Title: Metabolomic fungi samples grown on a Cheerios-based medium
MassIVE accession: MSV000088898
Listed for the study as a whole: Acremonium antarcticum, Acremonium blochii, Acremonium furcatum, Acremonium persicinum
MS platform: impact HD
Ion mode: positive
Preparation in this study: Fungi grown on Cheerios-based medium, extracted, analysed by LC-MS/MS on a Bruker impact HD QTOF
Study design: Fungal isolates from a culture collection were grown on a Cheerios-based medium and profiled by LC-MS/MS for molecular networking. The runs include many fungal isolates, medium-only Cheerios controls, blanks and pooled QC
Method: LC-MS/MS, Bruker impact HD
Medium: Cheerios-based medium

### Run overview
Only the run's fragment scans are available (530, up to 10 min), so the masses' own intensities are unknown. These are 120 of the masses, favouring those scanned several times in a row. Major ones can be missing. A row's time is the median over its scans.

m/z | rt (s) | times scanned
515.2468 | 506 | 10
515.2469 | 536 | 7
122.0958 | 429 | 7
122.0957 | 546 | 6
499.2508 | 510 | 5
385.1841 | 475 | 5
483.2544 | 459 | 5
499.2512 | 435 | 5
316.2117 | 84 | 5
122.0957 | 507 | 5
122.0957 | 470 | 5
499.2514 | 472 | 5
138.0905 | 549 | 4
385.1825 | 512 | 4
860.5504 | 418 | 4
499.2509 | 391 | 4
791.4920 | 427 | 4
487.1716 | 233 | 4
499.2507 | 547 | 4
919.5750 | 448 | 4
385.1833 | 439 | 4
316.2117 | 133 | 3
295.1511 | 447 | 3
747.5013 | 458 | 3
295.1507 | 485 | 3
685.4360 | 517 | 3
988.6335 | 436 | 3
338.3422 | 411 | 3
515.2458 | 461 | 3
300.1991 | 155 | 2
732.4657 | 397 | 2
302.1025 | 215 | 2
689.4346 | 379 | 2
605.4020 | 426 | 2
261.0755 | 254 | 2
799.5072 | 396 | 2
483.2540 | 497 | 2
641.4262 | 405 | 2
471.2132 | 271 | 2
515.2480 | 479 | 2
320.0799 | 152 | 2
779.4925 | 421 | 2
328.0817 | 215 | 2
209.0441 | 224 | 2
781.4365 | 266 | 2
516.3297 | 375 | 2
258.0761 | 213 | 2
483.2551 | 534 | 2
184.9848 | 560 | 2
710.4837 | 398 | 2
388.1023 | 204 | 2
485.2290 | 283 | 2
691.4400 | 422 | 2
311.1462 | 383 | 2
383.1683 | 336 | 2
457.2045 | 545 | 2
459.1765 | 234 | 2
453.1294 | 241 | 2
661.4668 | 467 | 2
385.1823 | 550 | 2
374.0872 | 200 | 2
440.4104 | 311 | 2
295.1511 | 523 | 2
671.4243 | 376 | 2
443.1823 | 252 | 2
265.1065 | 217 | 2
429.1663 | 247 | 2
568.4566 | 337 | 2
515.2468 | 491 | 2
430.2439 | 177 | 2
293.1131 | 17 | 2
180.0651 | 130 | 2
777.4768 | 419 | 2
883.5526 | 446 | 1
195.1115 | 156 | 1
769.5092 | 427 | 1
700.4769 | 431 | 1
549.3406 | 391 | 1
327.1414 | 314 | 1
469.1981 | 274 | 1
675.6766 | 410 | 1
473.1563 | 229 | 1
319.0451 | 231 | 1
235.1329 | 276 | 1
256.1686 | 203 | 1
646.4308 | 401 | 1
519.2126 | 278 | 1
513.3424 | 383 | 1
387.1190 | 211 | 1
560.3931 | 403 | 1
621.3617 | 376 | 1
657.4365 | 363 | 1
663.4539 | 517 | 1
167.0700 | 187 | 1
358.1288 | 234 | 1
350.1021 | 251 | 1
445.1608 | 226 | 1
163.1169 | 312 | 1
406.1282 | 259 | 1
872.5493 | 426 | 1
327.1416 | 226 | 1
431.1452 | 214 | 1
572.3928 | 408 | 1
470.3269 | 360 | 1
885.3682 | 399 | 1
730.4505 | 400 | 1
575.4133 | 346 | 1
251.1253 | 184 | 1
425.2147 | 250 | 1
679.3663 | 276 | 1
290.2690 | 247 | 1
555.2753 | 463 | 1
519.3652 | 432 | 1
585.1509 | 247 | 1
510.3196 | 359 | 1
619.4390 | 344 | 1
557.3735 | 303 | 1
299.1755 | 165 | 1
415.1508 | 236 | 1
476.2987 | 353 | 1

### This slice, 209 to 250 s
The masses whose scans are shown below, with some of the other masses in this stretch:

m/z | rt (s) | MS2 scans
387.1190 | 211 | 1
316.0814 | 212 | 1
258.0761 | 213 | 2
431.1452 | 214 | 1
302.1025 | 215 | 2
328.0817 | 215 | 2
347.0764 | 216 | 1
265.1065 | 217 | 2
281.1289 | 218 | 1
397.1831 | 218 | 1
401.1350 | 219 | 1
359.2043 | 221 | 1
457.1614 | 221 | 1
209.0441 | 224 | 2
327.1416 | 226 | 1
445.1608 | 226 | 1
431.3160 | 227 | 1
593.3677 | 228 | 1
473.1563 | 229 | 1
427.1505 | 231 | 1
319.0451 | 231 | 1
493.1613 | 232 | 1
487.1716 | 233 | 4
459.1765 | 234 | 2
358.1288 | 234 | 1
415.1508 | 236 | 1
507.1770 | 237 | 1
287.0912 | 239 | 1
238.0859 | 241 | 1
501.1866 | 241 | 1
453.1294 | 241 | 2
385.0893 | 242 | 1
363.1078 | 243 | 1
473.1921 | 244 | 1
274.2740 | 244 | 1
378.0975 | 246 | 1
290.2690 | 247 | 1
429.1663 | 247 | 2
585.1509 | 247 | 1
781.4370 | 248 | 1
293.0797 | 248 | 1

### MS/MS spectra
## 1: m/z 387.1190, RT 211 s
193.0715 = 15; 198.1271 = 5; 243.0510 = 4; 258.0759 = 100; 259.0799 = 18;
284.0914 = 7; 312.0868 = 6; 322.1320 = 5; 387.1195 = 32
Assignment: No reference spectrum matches. Tentative formulas, best first: C19H19N2O7+, score 0.42. Precursor loses C5H7NO3 to 258.0759.

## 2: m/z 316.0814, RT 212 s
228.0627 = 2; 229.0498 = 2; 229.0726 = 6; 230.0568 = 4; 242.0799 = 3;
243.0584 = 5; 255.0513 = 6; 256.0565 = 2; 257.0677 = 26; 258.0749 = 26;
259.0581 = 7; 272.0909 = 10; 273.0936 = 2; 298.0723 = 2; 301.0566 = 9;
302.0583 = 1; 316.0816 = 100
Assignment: Tentative composition C16H14NO6+.
Annotated peaks:
- 316.0816 = C16H14NO6+ (precursor)
- 298.0723 = C16H12NO5+ (loss of H2O)
- 272.0909 = C15H14NO4+ (loss of CO2)
- 259.0581 = C14H11O5+ (loss of C2H3NO)
- 258.0749 = C14H12NO4+ (loss of C2H2O2)
- 242.0799 = C14H12NO3+ (loss of C2H2O3)
- 229.0498 = C13H9O4+ (loss of C3H5NO2)

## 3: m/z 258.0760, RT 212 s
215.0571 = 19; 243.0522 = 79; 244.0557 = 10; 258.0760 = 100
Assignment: Composition C14H12NO4+; not identified further.

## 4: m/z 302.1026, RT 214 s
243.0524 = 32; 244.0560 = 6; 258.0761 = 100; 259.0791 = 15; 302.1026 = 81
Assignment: Ion C16H16NO5+, likely [M+H]+ of C16H15NO5; structure open. Likely class: Quinolines and derivatives.
Annotated peaks:
- 302.1026 = C16H16NO5+ (precursor)
- 258.0761 = C14H12NO4+ (loss of C2H4O)
Candidates for C16H15NO5 [M+H]+, with the chance of each:
- Cylindrocarpyridone A, COc1cc(=O)c2cn(CCO)c(O)c3c(=O)cc(C)c1c23, p=12%
- none of these, p=88%

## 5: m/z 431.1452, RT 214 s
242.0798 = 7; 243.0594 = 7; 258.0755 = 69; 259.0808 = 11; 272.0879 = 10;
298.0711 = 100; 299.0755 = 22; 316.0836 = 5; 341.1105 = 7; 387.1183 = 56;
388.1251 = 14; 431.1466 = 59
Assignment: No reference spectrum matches. Tentative formulas, best first: C21H23N2O8+, score 0.28.

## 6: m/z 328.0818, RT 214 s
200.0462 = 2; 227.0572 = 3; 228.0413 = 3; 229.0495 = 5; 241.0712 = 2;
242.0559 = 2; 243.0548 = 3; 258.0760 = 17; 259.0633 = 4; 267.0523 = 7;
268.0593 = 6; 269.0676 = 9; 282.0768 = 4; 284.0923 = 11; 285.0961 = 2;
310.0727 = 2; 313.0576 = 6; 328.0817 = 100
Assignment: Ion C17H14NO6+, likely [M+H]+ of C17H13NO6; structure open.
Annotated peaks:
- 328.0817 = C17H14NO6+ (precursor)
- 284.0923 = C16H14NO4+ (loss of CO2)
- 282.0768 = C16H12NO4+ (loss of CH2O2)
- 268.0593 = C15H10NO4+ (loss of C2H4O2)
- 258.0760 = C14H12NO4+ (loss of C3H2O2)
- 229.0495 = C13H9O4+ (loss of C4H5NO2)

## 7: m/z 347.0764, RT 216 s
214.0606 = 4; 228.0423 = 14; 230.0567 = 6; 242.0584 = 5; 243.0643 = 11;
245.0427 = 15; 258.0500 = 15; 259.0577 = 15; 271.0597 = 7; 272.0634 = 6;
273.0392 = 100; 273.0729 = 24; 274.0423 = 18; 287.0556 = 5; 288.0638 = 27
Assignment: Ion C17H15O8+, likely [M+H]+ of C17H14O8; structure open.
Annotated peaks:
- 287.0556 = C15H11O6+ (loss of C2H4O2)
- 273.0729 = C15H13O5+ (loss of C2H2O3)
- 273.0392 = C14H9O6+ (loss of C3H6O2)
- 271.0597 = C15H11O5+ (loss of C2H4O3)
- 259.0577 = C14H11O5+ (loss of C3H4O3)
- 245.0427 = C13H9O5+
- 243.0643 = C14H11O4+
Candidates for C17H14O8 [M+H]+, with the chance of each:
- COC(=O)C1=CC(=O)C=C(OC)C12OC(=O)c1c(O)cc(C)cc1O2, p=14%
- none of these, p=86%

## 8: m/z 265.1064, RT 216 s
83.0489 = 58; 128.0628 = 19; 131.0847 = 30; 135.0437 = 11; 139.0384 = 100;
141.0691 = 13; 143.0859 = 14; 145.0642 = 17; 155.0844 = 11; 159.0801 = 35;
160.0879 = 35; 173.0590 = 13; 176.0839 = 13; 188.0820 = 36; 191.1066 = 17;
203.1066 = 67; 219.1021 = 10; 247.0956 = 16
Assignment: Ion C14H17O5+, likely [M+H]+ of C14H16O5; structure open.
Annotated peaks:
- 247.0956 = C14H15O4+ (loss of H2O)
- 219.1021 = C13H15O3+ (loss of CH2O2)
- 203.1066 = C13H15O2+ (loss of CH2O3)
- 191.1066 = C12H15O2+ (loss of C2H2O3)
- 173.0590 = C11H9O2+ (loss of C3H8O3)
- 159.0801 = C11H11O+
- 155.0844 = C12H11+
- 145.0642 = C10H9O+
- 143.0859 = C11H11+
- 141.0691 = C11H9+
- 139.0384 = C7H7O3+
- 135.0437 = C8H7O2+
- 131.0847 = C10H11+
- 83.0489 = C5H7O+
Candidates for C14H16O5 [M+H]+, with the chance of each:
- Infectopyrone, COc1cc(C(C)=CC(C)=CC(=O)O)oc(=O)c1C, p=19%
- none of these, p=81%

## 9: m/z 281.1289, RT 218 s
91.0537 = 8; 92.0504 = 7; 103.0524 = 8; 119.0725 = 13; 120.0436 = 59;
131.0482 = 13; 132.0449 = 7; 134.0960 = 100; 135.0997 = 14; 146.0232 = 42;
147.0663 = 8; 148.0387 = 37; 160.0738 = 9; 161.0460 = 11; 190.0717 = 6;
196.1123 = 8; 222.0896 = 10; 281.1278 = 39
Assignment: [M+H]+ of cyclopeptine (C17H16N2O2); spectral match. N1(C)C(=O)c2ccccc2NC(=O)C1Cc1ccccc1. Class: Organoheterocyclic compounds / Benzodiazepines.
Annotated peaks:
- 222.0896 = C15H12NO+ (loss of C2H5NO)
- 196.1123 = C14H14N+ (loss of C3H3NO2)
- 148.0387 = C8H6NO2+
- 134.0960 = C9H12N+
- 132.0449 = C8H6NO+
- 131.0482 = C9H7O+
- 120.0436 = C7H6NO+
- 92.0504 = C6H6N+
- 91.0537 = C7H7+ benzyl/tropylium

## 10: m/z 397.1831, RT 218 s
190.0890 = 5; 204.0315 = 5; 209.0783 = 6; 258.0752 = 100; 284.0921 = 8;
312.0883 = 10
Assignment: Tentative composition C20H29O8+. A better scan would help confirm this.

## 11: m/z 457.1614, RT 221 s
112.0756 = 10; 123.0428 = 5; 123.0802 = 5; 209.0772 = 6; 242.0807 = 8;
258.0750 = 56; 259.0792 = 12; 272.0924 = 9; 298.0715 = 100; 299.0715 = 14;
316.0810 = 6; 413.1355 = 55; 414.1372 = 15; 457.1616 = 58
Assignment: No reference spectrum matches. Tentative formulas, best first: C23H25N2O8+, score 0.15.

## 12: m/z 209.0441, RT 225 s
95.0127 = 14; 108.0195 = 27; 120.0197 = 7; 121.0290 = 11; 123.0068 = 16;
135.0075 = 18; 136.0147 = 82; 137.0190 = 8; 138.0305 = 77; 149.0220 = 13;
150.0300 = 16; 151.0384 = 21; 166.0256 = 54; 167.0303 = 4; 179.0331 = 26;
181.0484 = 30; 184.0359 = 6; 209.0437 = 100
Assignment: Composition C10H9O5+; not identified further.
Annotated peaks:
- 209.0437 = C10H9O5+ (precursor)
- 181.0484 = C9H9O4+ (loss of CO)
- 179.0331 = C9H7O4+ (loss of CH2O)
- 151.0384 = C8H7O3+ (loss of C2H2O2)
- 149.0220 = C8H5O3+ (loss of C2H4O2)
- 121.0290 = C7H5O2+ (loss of C3H4O3)
- 95.0127 = C5H3O2+

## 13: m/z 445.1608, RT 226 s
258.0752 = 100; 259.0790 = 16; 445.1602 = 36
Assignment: Composition C25H26NaO6+; not identified further. Another ion of the same compound would help confirm this. Much of the strong signal is not assigned to this ion.

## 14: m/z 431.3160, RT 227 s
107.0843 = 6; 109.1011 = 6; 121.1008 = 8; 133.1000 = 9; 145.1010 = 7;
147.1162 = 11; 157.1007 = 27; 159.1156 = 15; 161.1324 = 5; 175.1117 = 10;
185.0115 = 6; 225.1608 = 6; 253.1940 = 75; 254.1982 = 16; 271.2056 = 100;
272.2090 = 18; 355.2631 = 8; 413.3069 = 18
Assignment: Level 3: related to the [M+H]+ ion of diosgenin, CC1CCC2(OC1)OC1CC3C4CC=C5CC(O)CCC5(C)C4CCC3(C)C1C2C, with +O (+15.9949 Da). So [M+H]+ of C27H42O4. Most simply an extra oxygen (hydroxylated or oxidized form), position undetermined. The link is tentative.
Annotated peaks:
- 271.2056 = C19H27O+
- 253.1940 = C19H25+
- 175.1117 = C12H15O+
- 161.1324 = C12H17+
- 159.1156 = C12H15+
- 157.1007 = C12H13+
- 147.1162 = C11H15+
- 145.1010 = C11H13+
- 133.1000 = C10H13+
- 121.1008 = C9H13+
- 109.1011 = C8H13+
- 107.0843 = C8H11+

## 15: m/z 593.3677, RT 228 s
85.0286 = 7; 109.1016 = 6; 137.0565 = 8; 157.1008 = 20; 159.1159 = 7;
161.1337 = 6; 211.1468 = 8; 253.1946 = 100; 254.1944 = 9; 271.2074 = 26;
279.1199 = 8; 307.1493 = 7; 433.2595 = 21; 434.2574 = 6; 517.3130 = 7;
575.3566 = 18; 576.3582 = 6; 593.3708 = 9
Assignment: Ion C33H53O9+, likely [M+H]+ of C33H52O9; structure open. Likely class: Steroids and steroid derivatives.
Annotated peaks:
- 593.3708 = C33H53O9+ (precursor)
- 575.3566 = C33H51O8+ (loss of H2O)
- 517.3130 = C30H45O7+ (loss of C3H8O2)
- 433.2595 = C25H37O6+
- 307.1493 = C24H19+
- 279.1199 = C15H19O5+
- 253.1946 = C19H25+
- 211.1468 = C16H19+
- 159.1159 = C12H15+
- 157.1008 = C12H13+
- 109.1016 = C8H13+
- 85.0286 = C4H5O2+

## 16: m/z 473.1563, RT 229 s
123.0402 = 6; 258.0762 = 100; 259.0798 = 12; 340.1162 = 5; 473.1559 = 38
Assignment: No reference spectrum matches. Tentative formulas, best first: C23H25N2O9+, score 0.11.

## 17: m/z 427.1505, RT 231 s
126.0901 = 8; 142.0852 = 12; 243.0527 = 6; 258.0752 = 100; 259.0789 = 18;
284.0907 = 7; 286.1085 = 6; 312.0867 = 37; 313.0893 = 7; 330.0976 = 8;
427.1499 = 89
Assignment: Tentative composition C22H23N2O7+.
Annotated peaks:
- 427.1499 = C22H23N2O7+ (precursor)
- 330.0976 = C17H16NO6+ (loss of C5H7NO)
- 312.0867 = C17H14NO5+
- 284.0907 = C16H14NO4+
- 258.0752 = C14H12NO4+
- 142.0852 = C7H12NO2+
- 126.0901 = C7H12NO+

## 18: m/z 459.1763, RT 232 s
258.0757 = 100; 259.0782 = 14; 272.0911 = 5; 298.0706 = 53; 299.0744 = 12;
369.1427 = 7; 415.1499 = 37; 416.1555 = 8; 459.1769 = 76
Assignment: Tentative composition C23H27N2O8+.
Annotated peaks:
- 459.1769 = C23H27N2O8+ (precursor)
- 415.1499 = C21H23N2O7+ (loss of C2H4O)
- 369.1427 = C20H21N2O5+ (loss of C3H6O3)
- 298.0706 = C16H12NO5+
- 272.0911 = C15H14NO4+
- 258.0757 = C14H12NO4+

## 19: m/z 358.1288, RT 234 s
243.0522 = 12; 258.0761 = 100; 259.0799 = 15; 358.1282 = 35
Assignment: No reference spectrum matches. Tentative formulas, best first: C14H25NNaO6S+, score 0.38.

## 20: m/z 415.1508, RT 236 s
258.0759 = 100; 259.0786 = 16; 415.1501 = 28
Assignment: Tentative composition C21H23N2O7+.
Annotated peaks:
- 415.1501 = C21H23N2O7+ (precursor)
- 258.0759 = C14H12NO4+

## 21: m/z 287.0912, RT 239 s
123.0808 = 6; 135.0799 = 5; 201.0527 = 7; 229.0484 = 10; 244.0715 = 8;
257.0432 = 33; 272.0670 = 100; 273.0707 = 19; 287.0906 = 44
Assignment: Composition C16H15O5+; not identified further.
Annotated peaks:
- 287.0906 = C16H15O5+ (precursor)
- 257.0432 = C14H9O5+ (loss of C2H6)
- 229.0484 = C13H9O4+ (loss of C3H6O)
- 201.0527 = C12H9O3+ (loss of C4H6O2)
- 135.0799 = C9H11O+
- 123.0808 = C8H11O+

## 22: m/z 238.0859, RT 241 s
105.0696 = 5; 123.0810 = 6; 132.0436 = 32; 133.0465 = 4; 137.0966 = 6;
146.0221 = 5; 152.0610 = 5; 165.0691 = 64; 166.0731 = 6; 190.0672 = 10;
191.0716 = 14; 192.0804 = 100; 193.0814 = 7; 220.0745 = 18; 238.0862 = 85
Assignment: C15H11NO2, [M+H]+: Viridicatin or an isomer (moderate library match). O=c1[nH]c2ccccc2c(-c2ccccc2)c1O. Compound class: Organoheterocyclic compounds > Quinolines and derivatives.
Annotated peaks:
- 238.0862 = C15H12NO2+ (precursor)
- 220.0745 = C15H10NO+ (loss of H2O)
- 192.0804 = C14H10N+ (loss of CH2O2)
- 165.0691 = C13H9+ (loss of C2H3NO2)
- 132.0436 = C8H6NO+

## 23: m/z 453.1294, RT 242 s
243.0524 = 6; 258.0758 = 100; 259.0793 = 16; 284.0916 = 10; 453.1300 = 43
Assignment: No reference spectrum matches. Tentative formulas, best first: C23H21N2O8+, score 0.40.

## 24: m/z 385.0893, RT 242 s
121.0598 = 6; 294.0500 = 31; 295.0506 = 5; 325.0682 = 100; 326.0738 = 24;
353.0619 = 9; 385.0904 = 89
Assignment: C18H18O8, seen as [M+Na]+. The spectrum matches methyl asterrate, COC(=O)c1cc(O)cc(OC)c1Oc1cc(C)cc(O)c1C(=O)OC (MSI level 2).
Annotated peaks:
- 385.0904 = C18H18NaO8+ (precursor)
- 353.0619 = C17H14NaO7+ (loss of CH4O)
- 325.0682 = C16H14NaO6+ (loss of C2H4O2)

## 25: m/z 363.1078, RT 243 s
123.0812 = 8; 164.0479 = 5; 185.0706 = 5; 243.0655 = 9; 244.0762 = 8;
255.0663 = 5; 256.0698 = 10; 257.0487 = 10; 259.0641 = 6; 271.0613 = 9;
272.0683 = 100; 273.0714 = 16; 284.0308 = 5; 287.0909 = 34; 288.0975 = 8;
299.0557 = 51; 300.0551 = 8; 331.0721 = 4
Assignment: Elutes with scan 24, and together they fit one molecule, C18H18O8, as [M+Na]+ there and [M+H]+ here. Level 2: methyl asterrate | C18H18O8 | [M+H]+ | COC(=O)c1cc(O)cc(OC)c1Oc1cc(C)cc(O)c1C(=O)OC. Compound class: Benzenoids > Benzene and substituted derivatives.
Annotated peaks:
- 299.0557 = C16H11O6+
- 287.0909 = C16H15O5+ (loss of C2H4O3)
- 271.0613 = C15H11O5+ (loss of C3H8O3)
- 255.0663 = C15H11O4+
- 243.0655 = C14H11O4+

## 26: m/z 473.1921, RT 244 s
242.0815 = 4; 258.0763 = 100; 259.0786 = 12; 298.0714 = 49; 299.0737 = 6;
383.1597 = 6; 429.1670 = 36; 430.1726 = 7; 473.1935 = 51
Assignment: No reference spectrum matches. Tentative formulas, best first: C24H29N2O8+, score 0.17.

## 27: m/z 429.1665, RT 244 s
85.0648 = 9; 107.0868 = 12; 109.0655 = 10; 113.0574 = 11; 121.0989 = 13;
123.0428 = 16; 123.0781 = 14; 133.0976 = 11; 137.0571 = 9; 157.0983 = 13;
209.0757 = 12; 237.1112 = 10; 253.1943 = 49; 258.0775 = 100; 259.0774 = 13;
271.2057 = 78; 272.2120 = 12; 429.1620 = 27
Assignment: Tentative composition C21H30ClO7+. A better scan would help confirm this.

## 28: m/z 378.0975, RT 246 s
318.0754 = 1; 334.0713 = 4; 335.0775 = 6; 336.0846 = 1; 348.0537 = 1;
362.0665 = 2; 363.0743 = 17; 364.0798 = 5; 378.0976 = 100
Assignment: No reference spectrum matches. Tentative formulas, best first: C21H16NO6+, score 0.55. If C21H16NO6+: fragments: 362.0665 C20H12NO6+, 336.0846 C19H14NO5+, 334.0713 C19H12NO5+, 318.0754 C19H12NO4+.

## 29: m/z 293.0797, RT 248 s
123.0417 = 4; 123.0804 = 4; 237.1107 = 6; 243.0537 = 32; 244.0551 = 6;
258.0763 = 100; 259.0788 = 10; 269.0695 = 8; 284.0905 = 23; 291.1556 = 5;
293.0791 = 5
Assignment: Tentative composition C16H14NaO4+. Another ion of the same compound would help confirm this. Much of the strong signal is not assigned to this ion.

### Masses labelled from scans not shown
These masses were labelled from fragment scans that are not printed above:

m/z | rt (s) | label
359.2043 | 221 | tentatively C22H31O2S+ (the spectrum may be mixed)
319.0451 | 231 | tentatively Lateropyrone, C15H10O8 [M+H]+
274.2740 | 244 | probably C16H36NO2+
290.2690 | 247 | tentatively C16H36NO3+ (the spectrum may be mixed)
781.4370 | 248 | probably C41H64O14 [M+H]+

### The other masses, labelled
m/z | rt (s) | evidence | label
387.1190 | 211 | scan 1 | unknown
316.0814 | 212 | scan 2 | tentatively C16H14NO6+
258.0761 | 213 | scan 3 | C14H12NO4+
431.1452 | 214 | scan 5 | unknown
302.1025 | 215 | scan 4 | probably C16H15NO5 [M+H]+
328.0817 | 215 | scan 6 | probably C17H13NO6 [M+H]+
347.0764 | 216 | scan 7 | probably C17H14O8 [M+H]+
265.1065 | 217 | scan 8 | probably C14H16O5 [M+H]+
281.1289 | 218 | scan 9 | putatively cyclopeptine, C17H16N2O2 [M+H]+
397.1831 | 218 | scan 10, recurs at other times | tentatively C20H29O8+ (perhaps background, or a peak's tail)
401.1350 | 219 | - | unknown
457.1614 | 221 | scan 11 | unknown
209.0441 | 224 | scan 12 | C10H9O5+
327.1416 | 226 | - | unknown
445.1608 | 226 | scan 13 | probably C25H26NaO6+ (the spectrum may be mixed)
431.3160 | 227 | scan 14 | probably C27H42O4 [M+H]+
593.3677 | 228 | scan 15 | probably C33H52O9 [M+H]+
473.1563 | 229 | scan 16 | unknown
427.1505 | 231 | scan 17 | tentatively C22H23N2O7+
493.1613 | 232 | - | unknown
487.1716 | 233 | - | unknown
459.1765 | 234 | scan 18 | tentatively C23H27N2O8+
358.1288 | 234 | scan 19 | unknown
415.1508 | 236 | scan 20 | tentatively C21H23N2O7+
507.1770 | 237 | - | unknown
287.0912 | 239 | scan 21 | C16H15O5+
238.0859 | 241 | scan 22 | tentatively Viridicatin or an isomer, C15H11NO2 [M+H]+
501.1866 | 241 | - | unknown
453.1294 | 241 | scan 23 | unknown
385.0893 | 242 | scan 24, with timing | probably [M+Na]+ of the molecule that gives 363.1078 (putatively methyl asterrate)
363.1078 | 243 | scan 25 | putatively methyl asterrate, C18H18O8 [M+H]+
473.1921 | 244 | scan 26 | unknown
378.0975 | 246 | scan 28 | unknown
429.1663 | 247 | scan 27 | tentatively C21H30ClO7+
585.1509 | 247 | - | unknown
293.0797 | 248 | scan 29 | tentatively C16H14NaO4+ (the spectrum may be mixed)

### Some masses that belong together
- At 243 s, 2 masses probably come from one molecule, putatively methyl asterrate (C18H18O8): 363.1078 [M+H]+ and 385.0893 [M+Na]+.